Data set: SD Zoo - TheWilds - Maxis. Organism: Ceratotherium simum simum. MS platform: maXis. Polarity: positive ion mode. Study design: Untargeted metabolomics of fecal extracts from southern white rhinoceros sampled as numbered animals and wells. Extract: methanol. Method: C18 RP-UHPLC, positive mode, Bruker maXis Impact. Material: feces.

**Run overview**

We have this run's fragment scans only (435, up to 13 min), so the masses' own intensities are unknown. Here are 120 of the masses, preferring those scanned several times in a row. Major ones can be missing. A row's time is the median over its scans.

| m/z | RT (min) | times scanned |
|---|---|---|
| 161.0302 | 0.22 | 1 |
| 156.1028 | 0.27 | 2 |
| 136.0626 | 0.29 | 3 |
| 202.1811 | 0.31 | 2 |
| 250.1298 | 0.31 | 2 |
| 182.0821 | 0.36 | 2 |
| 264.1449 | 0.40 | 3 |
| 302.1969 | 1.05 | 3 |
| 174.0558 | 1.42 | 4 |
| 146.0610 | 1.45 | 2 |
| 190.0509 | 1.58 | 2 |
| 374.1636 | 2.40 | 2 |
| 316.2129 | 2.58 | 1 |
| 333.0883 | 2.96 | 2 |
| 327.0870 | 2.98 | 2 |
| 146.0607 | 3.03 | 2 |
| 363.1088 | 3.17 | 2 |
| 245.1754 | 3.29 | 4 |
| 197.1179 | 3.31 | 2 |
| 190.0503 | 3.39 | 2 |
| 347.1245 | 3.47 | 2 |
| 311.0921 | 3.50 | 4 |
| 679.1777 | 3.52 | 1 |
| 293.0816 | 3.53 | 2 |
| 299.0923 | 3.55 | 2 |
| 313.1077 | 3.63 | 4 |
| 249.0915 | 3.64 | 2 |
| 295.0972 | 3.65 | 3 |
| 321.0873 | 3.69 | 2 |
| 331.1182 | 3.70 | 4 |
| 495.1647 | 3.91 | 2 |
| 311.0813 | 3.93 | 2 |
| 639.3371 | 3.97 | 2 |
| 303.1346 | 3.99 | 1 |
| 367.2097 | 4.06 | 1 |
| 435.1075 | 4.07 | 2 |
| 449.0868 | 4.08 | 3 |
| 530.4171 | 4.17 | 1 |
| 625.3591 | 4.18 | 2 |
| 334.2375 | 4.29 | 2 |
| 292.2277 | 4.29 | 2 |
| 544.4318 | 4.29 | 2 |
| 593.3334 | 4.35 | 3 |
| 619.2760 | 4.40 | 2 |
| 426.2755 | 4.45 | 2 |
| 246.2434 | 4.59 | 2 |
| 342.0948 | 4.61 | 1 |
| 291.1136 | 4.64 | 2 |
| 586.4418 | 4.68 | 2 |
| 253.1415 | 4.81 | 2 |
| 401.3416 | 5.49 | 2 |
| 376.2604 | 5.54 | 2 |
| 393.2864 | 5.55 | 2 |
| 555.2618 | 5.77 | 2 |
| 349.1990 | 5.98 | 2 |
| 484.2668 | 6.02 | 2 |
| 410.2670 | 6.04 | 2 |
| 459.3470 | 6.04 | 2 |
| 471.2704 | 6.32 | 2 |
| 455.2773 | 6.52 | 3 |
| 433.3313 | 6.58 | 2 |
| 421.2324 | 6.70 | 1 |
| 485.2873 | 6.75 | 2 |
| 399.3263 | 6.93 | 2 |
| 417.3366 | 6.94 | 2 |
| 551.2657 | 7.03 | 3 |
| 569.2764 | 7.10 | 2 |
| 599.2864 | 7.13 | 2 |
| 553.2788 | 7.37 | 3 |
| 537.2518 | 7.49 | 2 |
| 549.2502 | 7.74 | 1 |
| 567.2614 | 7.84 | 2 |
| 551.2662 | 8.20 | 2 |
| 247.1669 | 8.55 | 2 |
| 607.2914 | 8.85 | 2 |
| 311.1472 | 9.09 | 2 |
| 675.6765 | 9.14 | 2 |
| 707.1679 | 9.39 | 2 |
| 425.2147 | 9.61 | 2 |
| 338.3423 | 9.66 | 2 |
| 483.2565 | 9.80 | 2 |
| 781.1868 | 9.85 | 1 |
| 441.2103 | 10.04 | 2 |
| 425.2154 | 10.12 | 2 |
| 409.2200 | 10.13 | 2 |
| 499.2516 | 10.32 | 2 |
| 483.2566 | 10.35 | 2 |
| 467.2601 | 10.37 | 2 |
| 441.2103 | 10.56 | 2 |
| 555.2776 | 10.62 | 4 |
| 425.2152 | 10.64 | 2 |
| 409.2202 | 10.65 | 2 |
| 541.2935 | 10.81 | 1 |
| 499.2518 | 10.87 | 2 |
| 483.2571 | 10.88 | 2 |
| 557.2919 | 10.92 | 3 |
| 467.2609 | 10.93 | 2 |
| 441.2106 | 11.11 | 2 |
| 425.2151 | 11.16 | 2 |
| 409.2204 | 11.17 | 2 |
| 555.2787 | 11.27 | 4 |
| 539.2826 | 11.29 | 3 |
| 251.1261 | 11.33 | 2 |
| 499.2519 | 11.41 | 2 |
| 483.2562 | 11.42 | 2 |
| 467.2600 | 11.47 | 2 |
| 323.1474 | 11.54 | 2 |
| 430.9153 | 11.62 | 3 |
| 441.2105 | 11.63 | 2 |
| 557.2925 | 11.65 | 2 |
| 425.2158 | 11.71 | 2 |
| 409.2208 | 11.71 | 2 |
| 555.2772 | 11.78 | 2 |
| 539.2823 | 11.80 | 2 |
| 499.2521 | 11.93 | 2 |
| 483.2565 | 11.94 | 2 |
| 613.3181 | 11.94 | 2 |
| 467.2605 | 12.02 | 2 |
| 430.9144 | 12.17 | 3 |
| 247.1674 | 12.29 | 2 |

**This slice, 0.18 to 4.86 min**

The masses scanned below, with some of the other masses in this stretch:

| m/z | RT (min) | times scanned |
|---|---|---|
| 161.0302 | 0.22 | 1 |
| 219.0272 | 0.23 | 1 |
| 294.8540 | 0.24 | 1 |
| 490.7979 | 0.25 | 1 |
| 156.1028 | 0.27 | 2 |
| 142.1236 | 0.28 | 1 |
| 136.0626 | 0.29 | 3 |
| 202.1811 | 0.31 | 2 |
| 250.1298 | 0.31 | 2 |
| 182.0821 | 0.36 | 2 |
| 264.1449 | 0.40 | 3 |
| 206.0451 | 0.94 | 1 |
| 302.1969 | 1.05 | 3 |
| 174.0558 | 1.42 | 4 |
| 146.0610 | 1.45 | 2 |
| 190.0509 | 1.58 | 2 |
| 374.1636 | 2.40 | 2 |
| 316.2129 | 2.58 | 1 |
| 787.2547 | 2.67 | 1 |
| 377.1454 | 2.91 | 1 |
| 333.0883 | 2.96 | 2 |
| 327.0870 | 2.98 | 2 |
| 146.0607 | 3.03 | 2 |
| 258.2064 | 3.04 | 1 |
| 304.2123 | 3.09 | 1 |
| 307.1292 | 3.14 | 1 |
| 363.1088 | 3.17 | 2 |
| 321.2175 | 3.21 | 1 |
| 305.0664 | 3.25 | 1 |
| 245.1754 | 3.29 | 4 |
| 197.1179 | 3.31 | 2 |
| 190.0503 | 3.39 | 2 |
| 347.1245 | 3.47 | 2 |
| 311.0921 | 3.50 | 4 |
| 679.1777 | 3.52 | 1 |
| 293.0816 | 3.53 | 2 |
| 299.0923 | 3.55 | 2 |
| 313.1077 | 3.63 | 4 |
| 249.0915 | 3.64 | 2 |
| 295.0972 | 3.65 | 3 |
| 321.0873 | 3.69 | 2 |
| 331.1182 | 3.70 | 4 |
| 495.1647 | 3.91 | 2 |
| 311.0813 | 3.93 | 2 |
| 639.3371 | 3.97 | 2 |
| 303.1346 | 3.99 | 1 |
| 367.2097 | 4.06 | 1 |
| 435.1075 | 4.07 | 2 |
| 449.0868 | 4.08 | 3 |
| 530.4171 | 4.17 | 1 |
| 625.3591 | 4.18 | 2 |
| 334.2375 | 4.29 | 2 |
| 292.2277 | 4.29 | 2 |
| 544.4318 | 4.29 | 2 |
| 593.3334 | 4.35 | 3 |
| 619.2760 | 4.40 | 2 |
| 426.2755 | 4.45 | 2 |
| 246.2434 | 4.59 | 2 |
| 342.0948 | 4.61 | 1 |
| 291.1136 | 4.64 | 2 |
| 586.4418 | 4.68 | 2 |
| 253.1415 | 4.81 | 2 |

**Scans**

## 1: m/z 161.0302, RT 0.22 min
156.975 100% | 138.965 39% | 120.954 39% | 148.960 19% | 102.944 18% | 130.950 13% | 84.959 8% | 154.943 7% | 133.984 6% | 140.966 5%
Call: Likely inorganic or metal-containing ion.

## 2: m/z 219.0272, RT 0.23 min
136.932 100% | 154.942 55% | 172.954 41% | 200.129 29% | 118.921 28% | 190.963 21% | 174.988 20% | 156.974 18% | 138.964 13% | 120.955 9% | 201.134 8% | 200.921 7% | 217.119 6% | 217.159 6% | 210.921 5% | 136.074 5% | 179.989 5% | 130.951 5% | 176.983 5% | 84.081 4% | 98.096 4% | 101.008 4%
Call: Likely inorganic or metal-containing ion.

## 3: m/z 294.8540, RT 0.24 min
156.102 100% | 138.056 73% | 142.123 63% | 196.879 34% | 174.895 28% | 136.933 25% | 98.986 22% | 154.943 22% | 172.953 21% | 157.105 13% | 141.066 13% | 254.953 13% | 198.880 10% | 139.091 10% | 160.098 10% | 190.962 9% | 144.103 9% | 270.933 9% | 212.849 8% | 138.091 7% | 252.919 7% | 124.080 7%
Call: Likely inorganic or metal-containing ion. A better scan would help confirm this.

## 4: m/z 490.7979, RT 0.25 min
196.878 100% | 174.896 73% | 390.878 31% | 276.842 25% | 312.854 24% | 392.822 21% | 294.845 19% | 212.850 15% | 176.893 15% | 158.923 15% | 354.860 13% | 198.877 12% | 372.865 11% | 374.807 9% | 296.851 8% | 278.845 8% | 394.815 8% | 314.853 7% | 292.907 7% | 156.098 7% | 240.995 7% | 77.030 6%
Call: Likely inorganic or metal-containing ion.

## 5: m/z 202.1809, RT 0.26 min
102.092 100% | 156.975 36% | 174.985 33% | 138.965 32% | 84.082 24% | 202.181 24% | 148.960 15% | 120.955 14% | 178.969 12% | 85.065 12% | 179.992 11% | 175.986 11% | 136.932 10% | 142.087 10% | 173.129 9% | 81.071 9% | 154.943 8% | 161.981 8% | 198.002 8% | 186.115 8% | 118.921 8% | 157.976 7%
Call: [M+H]+ of C11H23NO2; best candidate, uncertain: 4-Hydroxy-1-(2-hydroxyethyl)-2,2,6,6-tetramethylpiperidine, CC1(C)CC(O)CC(C)(C)N1CCO. Much of the strong signal is not assigned to this ion.

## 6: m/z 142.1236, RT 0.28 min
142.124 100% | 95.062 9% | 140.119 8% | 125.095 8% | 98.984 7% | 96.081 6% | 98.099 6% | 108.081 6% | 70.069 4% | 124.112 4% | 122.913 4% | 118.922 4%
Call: Composition C8H16NO+; not identified further. A better scan would help confirm this.

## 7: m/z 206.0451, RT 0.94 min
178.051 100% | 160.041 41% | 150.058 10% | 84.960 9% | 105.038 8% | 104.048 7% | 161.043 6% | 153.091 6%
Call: [M+H]+ of C10H7NO4; best candidate, uncertain: xanthurenic acid, O=C(O)c1cc(O)c2cccc(O)c2n1. Class: Quinolines and derivatives.
Ranked candidates for C10H7NO4 [M+H]+: xanthurenic acid, O=C(O)c1cc(O)c2cccc(O)c2n1 64% | 6-hydroxykynurenic acid, O=C(O)c1cc(=O)c2cc(O)ccc2[nH]1 4% | something else 32%
Annotated peaks: 160.041 = C9H6NO2+ | 178.051 = C9H8NO3+

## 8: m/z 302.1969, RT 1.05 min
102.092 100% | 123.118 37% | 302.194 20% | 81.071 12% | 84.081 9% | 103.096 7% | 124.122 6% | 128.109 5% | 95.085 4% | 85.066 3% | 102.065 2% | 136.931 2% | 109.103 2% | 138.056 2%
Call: [M+H]+ of C15H27NO5; best candidate, uncertain: CC1(C)CC(OC(=O)CCC(=O)O)CC(C)(C)N1CCO.
Ranked candidates for C15H27NO5 [M+H]+: CC1(C)CC(OC(=O)CCC(=O)O)CC(C)(C)N1CCO 65% | CC1(C)CC(O)CC(C)(C)N1CCOC(=O)CCC(=O)O 5% | CCON1C(C)(C)CC(OC(=O)CCC(=O)O)CC1(C)C 4% | CC(O)N1C(C)(C)CC(OC(=O)CCC(=O)O)CC1(C)C 3% | something else 23%
Annotated peaks: 81.071 = C6H9+ | 84.081 = C5H10N+ | 95.085 = C7H11+ | 102.092 = C5H12NO+ | 123.118 = C9H15+ | 128.109 = C7H14NO+

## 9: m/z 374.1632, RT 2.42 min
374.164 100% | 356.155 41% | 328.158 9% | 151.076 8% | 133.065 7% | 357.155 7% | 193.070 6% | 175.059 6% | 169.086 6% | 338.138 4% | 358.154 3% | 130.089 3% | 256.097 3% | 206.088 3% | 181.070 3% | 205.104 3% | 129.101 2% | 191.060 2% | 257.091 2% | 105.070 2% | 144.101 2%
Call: Tentative composition C17H28NO6S+. A better scan would help confirm this.
Annotated peaks: 105.070 = C8H9+ | 133.065 = C9H9O+ | 144.101 = C7H14NO2+ | 151.076 = C9H11O2+ | 169.086 = C9H13O3+ | 175.059 = C11H11S+ | 206.088 = C8H16NO3S+ | 256.097 = C15H14NO3+ | 328.158 = C16H26NO4S+ | 356.155 = C17H26NO5S+ | 374.164 = C17H28NO6S+ (precursor)

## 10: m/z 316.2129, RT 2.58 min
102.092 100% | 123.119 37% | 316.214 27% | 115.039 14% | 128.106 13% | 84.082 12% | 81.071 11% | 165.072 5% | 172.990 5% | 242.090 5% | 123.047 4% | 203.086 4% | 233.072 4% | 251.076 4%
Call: Likely formula C16H29NO5 ([M+H]+, ion C16H30NO5+). Class: Fatty Acyls.
Ranked candidates for C16H29NO5 [M+H]+: COC(=O)CCC(=O)OCCN1C(C)(C)CC(O)CC1(C)C 11% | CC1(C)CC(OC(=O)CCCC(=O)O)CC(C)(C)N1CCO (in silico) 3% | COC(=O)CCC(=O)OC1CC(C)(C)N(CCO)C(C)(C)C1 (in silico) 3% | something else 83%
Annotated peaks: 81.071 = C6H9+ | 84.082 = C5H10N+ | 102.092 = C5H12NO+ | 115.039 = C5H7O3+ | 123.119 = C9H15+ | 128.106 = C7H14NO+ | 165.072 = C13H9+ | 316.214 = C16H30NO5+ (precursor)

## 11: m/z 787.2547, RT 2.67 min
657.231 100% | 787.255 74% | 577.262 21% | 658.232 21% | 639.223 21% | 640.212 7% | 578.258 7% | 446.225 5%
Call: Tentative composition C31H44N6O16P+.

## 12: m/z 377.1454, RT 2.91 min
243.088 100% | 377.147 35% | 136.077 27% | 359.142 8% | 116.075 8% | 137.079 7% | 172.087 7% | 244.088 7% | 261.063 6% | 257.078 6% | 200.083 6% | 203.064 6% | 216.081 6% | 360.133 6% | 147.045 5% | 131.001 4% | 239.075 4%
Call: Likely Riboflavin, Cc1cc2nc3c(=O)[nH]c(=O)nc-3n(CC(O)C(O)C(O)CO)c2cc1C (C17H20N4O6, [M+H]+). Class: Pteridines and derivatives.
Ranked candidates for C17H20N4O6 [M+H]+: Riboflavin, Cc1cc2nc3c(=O)[nH]c(=O)nc-3n(CC(O)C(O)C(O)CO)c2cc1C 90% | something else 10%
Annotated peaks: 136.077 = C8H10NO+ | 147.045 = C9H7O2+ | 172.087 = C10H10N3+ | 200.083 = C11H10N3O+ | 216.081 = C16H10N+ | 244.088 = C16H10N3+ | 257.078 = C10H13N2O6+ | 261.063 = C11H9N4O4+ | 377.147 = C17H21N4O6+ (precursor)

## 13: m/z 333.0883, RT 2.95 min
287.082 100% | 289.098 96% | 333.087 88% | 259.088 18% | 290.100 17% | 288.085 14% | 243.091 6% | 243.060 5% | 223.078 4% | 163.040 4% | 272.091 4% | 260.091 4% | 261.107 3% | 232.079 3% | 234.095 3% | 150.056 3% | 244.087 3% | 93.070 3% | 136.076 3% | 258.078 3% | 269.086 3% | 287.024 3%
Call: Likely formula C19H12N2O4 ([M+H]+, ion C19H13N2O4+).
Ranked candidates for C19H12N2O4 [M+H]+: O=C(O)C1=C2C(O)=Nc3cccc(c32)C2(C1)C(O)=Nc1ccccc12 13% | O=C(O)c1c2[nH]c3ccc(O)cc3c2cc2[nH]c3ccc(O)cc3c12 7% | something else 80%
Annotated peaks: 223.078 = C15H11O2+ | 243.091 = C17H11N2+ | 259.088 = C17H11N2O+ | 287.082 = C18H11N2O2+ | 289.098 = C18H13N2O2+ | 333.087 = C19H13N2O4+ (precursor)

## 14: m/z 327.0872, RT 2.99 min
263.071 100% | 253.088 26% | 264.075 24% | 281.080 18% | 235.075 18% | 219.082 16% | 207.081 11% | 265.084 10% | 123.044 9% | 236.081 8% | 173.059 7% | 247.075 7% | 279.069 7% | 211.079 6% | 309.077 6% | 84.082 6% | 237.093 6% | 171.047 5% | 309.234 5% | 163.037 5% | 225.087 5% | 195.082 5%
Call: Likely formula C18H14O6 ([M+H]+, ion C18H15O6+).
Annotated peaks: 173.059 = C11H9O2+ | 195.082 = C14H11O+ | 207.081 = C15H11O+ | 211.079 = C14H11O2+ | 219.082 = C16H11O+ | 235.075 = C16H11O2+ | 237.093 = C16H13O2+ | 247.075 = C17H11O2+ | 253.088 = C16H13O3+ | 263.071 = C17H11O3+ | 279.069 = C17H11O4+ | 281.080 = C17H13O4+ | 309.077 = C18H13O5+

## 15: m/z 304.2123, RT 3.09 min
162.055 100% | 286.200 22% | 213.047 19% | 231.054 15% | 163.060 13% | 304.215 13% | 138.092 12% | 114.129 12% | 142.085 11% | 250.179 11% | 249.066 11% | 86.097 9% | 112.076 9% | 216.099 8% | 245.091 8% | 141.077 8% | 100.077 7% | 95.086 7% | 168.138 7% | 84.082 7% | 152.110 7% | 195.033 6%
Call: Composition C15H30NO5+; not identified further. A better scan would help confirm this.

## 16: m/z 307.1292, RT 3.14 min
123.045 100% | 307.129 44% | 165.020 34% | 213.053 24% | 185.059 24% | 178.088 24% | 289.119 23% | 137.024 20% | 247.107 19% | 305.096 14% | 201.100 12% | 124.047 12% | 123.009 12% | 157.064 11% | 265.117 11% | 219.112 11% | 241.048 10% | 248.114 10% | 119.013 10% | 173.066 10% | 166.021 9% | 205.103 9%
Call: Tentative composition C15H19N2O5+.
Annotated peaks: 137.024 = C7H5O3+ | 157.064 = C11H9O+ | 165.020 = C8H5O4+ | 178.088 = C10H12NO2+ | 185.059 = C7H9N2O4+ | 213.053 = C8H9N2O5+ | 247.107 = C13H15N2O3+ | 289.119 = C15H17N2O4+ | 307.129 = C15H19N2O5+ (precursor)

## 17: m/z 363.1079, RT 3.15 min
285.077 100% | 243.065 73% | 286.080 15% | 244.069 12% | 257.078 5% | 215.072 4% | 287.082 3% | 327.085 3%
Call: Likely formula C18H18O8 ([M+H]+, ion C18H19O8+).
Annotated peaks: 243.065 = C14H11O4+ | 285.077 = C16H13O5+

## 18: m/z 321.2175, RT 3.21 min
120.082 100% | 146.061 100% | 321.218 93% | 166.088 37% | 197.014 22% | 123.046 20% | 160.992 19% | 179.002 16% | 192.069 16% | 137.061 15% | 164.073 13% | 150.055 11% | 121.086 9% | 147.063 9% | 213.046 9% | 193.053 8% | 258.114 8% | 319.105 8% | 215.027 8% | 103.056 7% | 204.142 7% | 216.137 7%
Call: Tentative composition C18H29N2O3+.
Annotated peaks: 103.056 = C8H7+ | 120.082 = C8H10N+ | 137.061 = C8H9O2+ | 146.061 = C9H8NO+ | 150.055 = C8H8NO2+ | 164.073 = C9H10NO2+ | 166.088 = C9H12NO2+ | 192.069 = C10H10NO3+ | 204.142 = C13H18NO+ | 321.218 = C18H29N2O3+ (precursor)

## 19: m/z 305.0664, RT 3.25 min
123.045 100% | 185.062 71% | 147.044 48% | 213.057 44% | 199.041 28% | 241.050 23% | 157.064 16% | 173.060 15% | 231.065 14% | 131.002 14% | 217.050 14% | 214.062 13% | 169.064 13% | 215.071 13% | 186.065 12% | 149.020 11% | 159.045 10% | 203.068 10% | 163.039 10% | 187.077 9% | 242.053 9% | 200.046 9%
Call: Likely formula C15H12O7 ([M+H]+, ion C15H13O7+).
Ranked candidates for C15H12O7 [M+H]+: Pratenol B, O=C(O)C=C(C(=O)CC(=O)O)C1=Cc2ccc(O)cc2OC1 10% | something else 90%
Annotated peaks: 147.044 = C9H7O2+ | 157.064 = C11H9O+ | 159.045 = C10H7O2+ | 163.039 = C9H7O3+ | 169.064 = C12H9O+ | 173.060 = C11H9O2+ | 185.062 = C12H9O2+ | 187.077 = C12H11O2+ | 199.041 = C12H7O3+ | 213.057 = C13H9O3+ | 215.071 = C13H11O3+ | 217.050 = C12H9O4+ | 231.065 = C13H11O4+ | 241.050 = C14H9O4+

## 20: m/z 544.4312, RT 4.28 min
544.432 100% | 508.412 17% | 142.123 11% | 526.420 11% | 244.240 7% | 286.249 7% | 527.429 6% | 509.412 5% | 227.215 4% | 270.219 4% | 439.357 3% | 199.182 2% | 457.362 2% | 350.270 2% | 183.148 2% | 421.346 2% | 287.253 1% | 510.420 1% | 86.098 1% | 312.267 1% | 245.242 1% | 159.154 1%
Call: Neutral losses: H2O to 526.420, 2 H2O to 508.412. Low-mass fragments fit 86.098 C5H12N+. Formula: undetermined. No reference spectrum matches.

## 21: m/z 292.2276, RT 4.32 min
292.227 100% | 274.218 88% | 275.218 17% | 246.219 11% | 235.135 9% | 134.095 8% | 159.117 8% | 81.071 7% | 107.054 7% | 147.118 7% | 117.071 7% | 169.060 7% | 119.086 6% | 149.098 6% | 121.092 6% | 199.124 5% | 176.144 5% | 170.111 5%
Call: Likely formula C18H29NO2 ([M+H]+, ion C18H30NO2+).
Ranked candidates for C18H29NO2 [M+H]+: CC12CCC3C(CCC4NC(=O)CCC43C)C1CCC2O 10% | CN1C(=O)CCC2C3CCC4(C)C(O)CCC4C3CCC21 5% | something else 85%
Annotated peaks: 81.071 = C6H9+ | 117.071 = C9H9+ | 119.086 = C9H11+ | 147.118 = C11H15+ | 149.098 = C10H13O+ | 159.117 = C12H15+ | 176.144 = C12H18N+ | 274.218 = C18H28NO+ | 292.227 = C18H30NO2+ (precursor)

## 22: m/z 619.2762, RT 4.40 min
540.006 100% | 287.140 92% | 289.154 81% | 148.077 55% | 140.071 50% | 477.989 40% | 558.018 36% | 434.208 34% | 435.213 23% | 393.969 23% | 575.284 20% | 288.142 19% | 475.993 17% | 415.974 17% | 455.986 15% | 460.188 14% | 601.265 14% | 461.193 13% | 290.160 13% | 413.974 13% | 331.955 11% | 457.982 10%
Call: Likely formula C33H38N4O8 ([M+H]+, ion C33H39N4O8+). Class: Tetrapyrroles and derivatives.
Ranked candidates for C33H38N4O8 [M+H]+: C=CC1=C(C)C(Cc2[nH]c(C3c4[nH]c(CC5NC(=O)C(C)=C5CCO)c(C)c4C(=O)C3C(=O)O)c(CCC(=O)O)c2C)NC1=O (in silico) 20% | something else 80%
Annotated peaks: 140.071 = C7H10NO2+ | 148.077 = C9H10NO+ | 287.140 = C16H19N2O3+ | 434.208 = C25H28N3O4+ | 460.188 = C26H26N3O5+ | 601.265 = C33H37N4O7+

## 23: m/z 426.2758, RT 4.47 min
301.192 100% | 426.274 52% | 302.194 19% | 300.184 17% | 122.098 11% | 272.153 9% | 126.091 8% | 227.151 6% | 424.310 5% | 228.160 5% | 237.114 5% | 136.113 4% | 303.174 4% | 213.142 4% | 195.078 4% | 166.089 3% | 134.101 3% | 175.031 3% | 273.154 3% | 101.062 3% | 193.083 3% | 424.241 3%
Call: Tentative composition C25H36N3O3+.
Annotated peaks: 122.098 = C8H12N+ | 126.091 = C7H12NO+ | 136.113 = C9H14N+ | 228.160 = C12H22NO3+ | 301.192 = C18H25N2O2+ | 426.274 = C25H36N3O3+ (precursor)

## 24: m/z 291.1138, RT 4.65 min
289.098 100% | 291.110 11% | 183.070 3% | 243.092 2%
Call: Tentative composition C18H15N2O2+.

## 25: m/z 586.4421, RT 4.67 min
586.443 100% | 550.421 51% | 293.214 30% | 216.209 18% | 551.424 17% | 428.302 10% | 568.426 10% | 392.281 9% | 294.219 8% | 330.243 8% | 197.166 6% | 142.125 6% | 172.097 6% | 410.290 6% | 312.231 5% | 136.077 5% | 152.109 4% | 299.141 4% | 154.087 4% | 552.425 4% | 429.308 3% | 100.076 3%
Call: Tentative composition C31H60N3O7+.
Annotated peaks: 100.076 = C5H10NO+ | 136.077 = C8H10NO+ | 142.125 = C8H16NO+ | 152.109 = C9H14NO+ | 154.087 = C8H12NO2+ | 172.097 = C8H14NO3+ | 197.166 = C11H21N2O+ | 216.209 = C11H26N3O+ | 293.214 = C18H29O3+ | 299.141 = C17H19N2O3+ | 312.231 = C16H30N3O3+ | 330.243 = C16H32N3O4+ | 392.281 = C18H38N3O6+ | 428.302 = C23H42NO6+ | 550.421 = C31H56N3O5+ | 586.443 = C31H60N3O7+ (precursor)

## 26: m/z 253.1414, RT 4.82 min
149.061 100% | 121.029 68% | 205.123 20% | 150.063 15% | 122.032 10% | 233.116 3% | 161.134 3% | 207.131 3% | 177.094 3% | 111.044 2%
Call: Composition C12H22NaO4+; not identified further. Another ion of the same compound would help confirm this.

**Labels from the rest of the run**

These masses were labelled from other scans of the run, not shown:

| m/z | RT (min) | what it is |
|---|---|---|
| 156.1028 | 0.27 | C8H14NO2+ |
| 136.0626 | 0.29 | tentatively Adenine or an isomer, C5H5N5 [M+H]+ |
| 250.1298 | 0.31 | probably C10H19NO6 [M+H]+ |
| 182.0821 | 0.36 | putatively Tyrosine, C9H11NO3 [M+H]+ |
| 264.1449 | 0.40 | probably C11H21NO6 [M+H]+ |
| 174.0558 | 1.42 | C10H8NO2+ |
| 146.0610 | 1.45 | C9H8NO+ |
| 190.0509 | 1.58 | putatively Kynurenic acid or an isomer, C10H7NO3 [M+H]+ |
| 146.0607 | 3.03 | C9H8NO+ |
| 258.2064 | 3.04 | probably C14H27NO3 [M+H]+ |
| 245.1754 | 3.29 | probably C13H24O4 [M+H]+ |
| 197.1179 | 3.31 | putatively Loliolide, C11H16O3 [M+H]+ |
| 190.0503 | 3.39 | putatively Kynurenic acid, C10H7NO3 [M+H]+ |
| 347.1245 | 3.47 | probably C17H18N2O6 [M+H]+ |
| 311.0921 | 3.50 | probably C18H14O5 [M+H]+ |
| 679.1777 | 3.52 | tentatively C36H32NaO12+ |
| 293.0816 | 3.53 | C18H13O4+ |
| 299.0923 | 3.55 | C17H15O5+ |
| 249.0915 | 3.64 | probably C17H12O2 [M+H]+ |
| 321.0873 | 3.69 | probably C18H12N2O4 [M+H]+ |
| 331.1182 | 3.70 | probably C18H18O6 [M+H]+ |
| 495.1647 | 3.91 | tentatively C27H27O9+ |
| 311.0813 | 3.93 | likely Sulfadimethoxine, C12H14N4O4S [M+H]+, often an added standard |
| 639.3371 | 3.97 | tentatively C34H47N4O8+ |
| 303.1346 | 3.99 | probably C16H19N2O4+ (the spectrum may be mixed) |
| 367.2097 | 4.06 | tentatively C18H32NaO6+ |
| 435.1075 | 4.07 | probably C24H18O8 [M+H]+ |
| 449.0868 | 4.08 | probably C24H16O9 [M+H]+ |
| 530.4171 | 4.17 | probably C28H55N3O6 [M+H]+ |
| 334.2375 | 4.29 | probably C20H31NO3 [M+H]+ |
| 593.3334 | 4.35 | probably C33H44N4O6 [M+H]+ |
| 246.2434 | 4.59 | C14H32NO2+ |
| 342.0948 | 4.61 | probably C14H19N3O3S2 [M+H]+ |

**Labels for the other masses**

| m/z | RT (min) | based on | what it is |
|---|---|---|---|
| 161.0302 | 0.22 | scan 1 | probably an inorganic or metal-containing ion |
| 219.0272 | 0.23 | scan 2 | probably an inorganic or metal-containing ion |
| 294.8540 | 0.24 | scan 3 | probably an inorganic or metal-containing ion |
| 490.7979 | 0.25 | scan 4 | probably an inorganic or metal-containing ion |
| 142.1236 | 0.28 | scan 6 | probably C8H16NO+ |
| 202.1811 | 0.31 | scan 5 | tentatively 4-Hydroxy-1-(2-hydroxyethyl)-2,2,6,6-tetramethylpiperidine, C11H23NO2 [M+H]+ (the spectrum may be mixed), usually a lab contaminant |
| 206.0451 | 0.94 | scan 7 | tentatively xanthurenic acid, C10H7NO4 [M+H]+ |
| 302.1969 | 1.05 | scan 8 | tentatively CC1(C)CC(OC(=O)CCC(=O)O)CC(C)(C)N1CCO, C15H27NO5 [M+H]+, usually a lab contaminant |
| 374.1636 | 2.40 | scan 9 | tentatively C17H28NO6S+ |
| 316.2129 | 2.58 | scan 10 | probably C16H29NO5 [M+H]+ |
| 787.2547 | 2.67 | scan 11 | tentatively C31H44N6O16P+ |
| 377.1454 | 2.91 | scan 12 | likely Riboflavin, C17H20N4O6 [M+H]+ |
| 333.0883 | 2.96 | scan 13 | probably C19H12N2O4 [M+H]+ |
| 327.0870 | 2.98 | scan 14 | probably C18H14O6 [M+H]+ |
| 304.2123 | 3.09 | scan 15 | probably C15H30NO5+ |
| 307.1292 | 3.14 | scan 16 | tentatively C15H19N2O5+ |
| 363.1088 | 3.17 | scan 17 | probably C18H18O8 [M+H]+ |
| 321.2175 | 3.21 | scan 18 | tentatively C18H29N2O3+ |
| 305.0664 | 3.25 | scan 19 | probably C15H12O7 [M+H]+ |
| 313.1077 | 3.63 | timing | probably [M+H-H2O]+ of the molecule that gives 331.1182 (C18H18O6) |
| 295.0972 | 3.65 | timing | probably [M+H-2H2O]+ of the molecule that gives 331.1182 (C18H18O6) |
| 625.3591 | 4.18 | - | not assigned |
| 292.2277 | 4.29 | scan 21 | probably C18H29NO2 [M+H]+ |
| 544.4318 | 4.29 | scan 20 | not assigned |
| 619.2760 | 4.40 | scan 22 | probably C33H38N4O8 [M+H]+ |
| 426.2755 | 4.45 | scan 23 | tentatively C25H36N3O3+ |
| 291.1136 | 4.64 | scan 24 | tentatively C18H15N2O2+ |
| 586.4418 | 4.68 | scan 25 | tentatively C31H60N3O7+ |
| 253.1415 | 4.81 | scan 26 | probably C12H22NaO4+ |

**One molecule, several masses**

- At 3.70 min, 3 masses probably come from one molecule, C18H18O6: 331.1182 [M+H]+, 313.1077 [M+H-H2O]+ and 295.0972 [M+H-2H2O]+.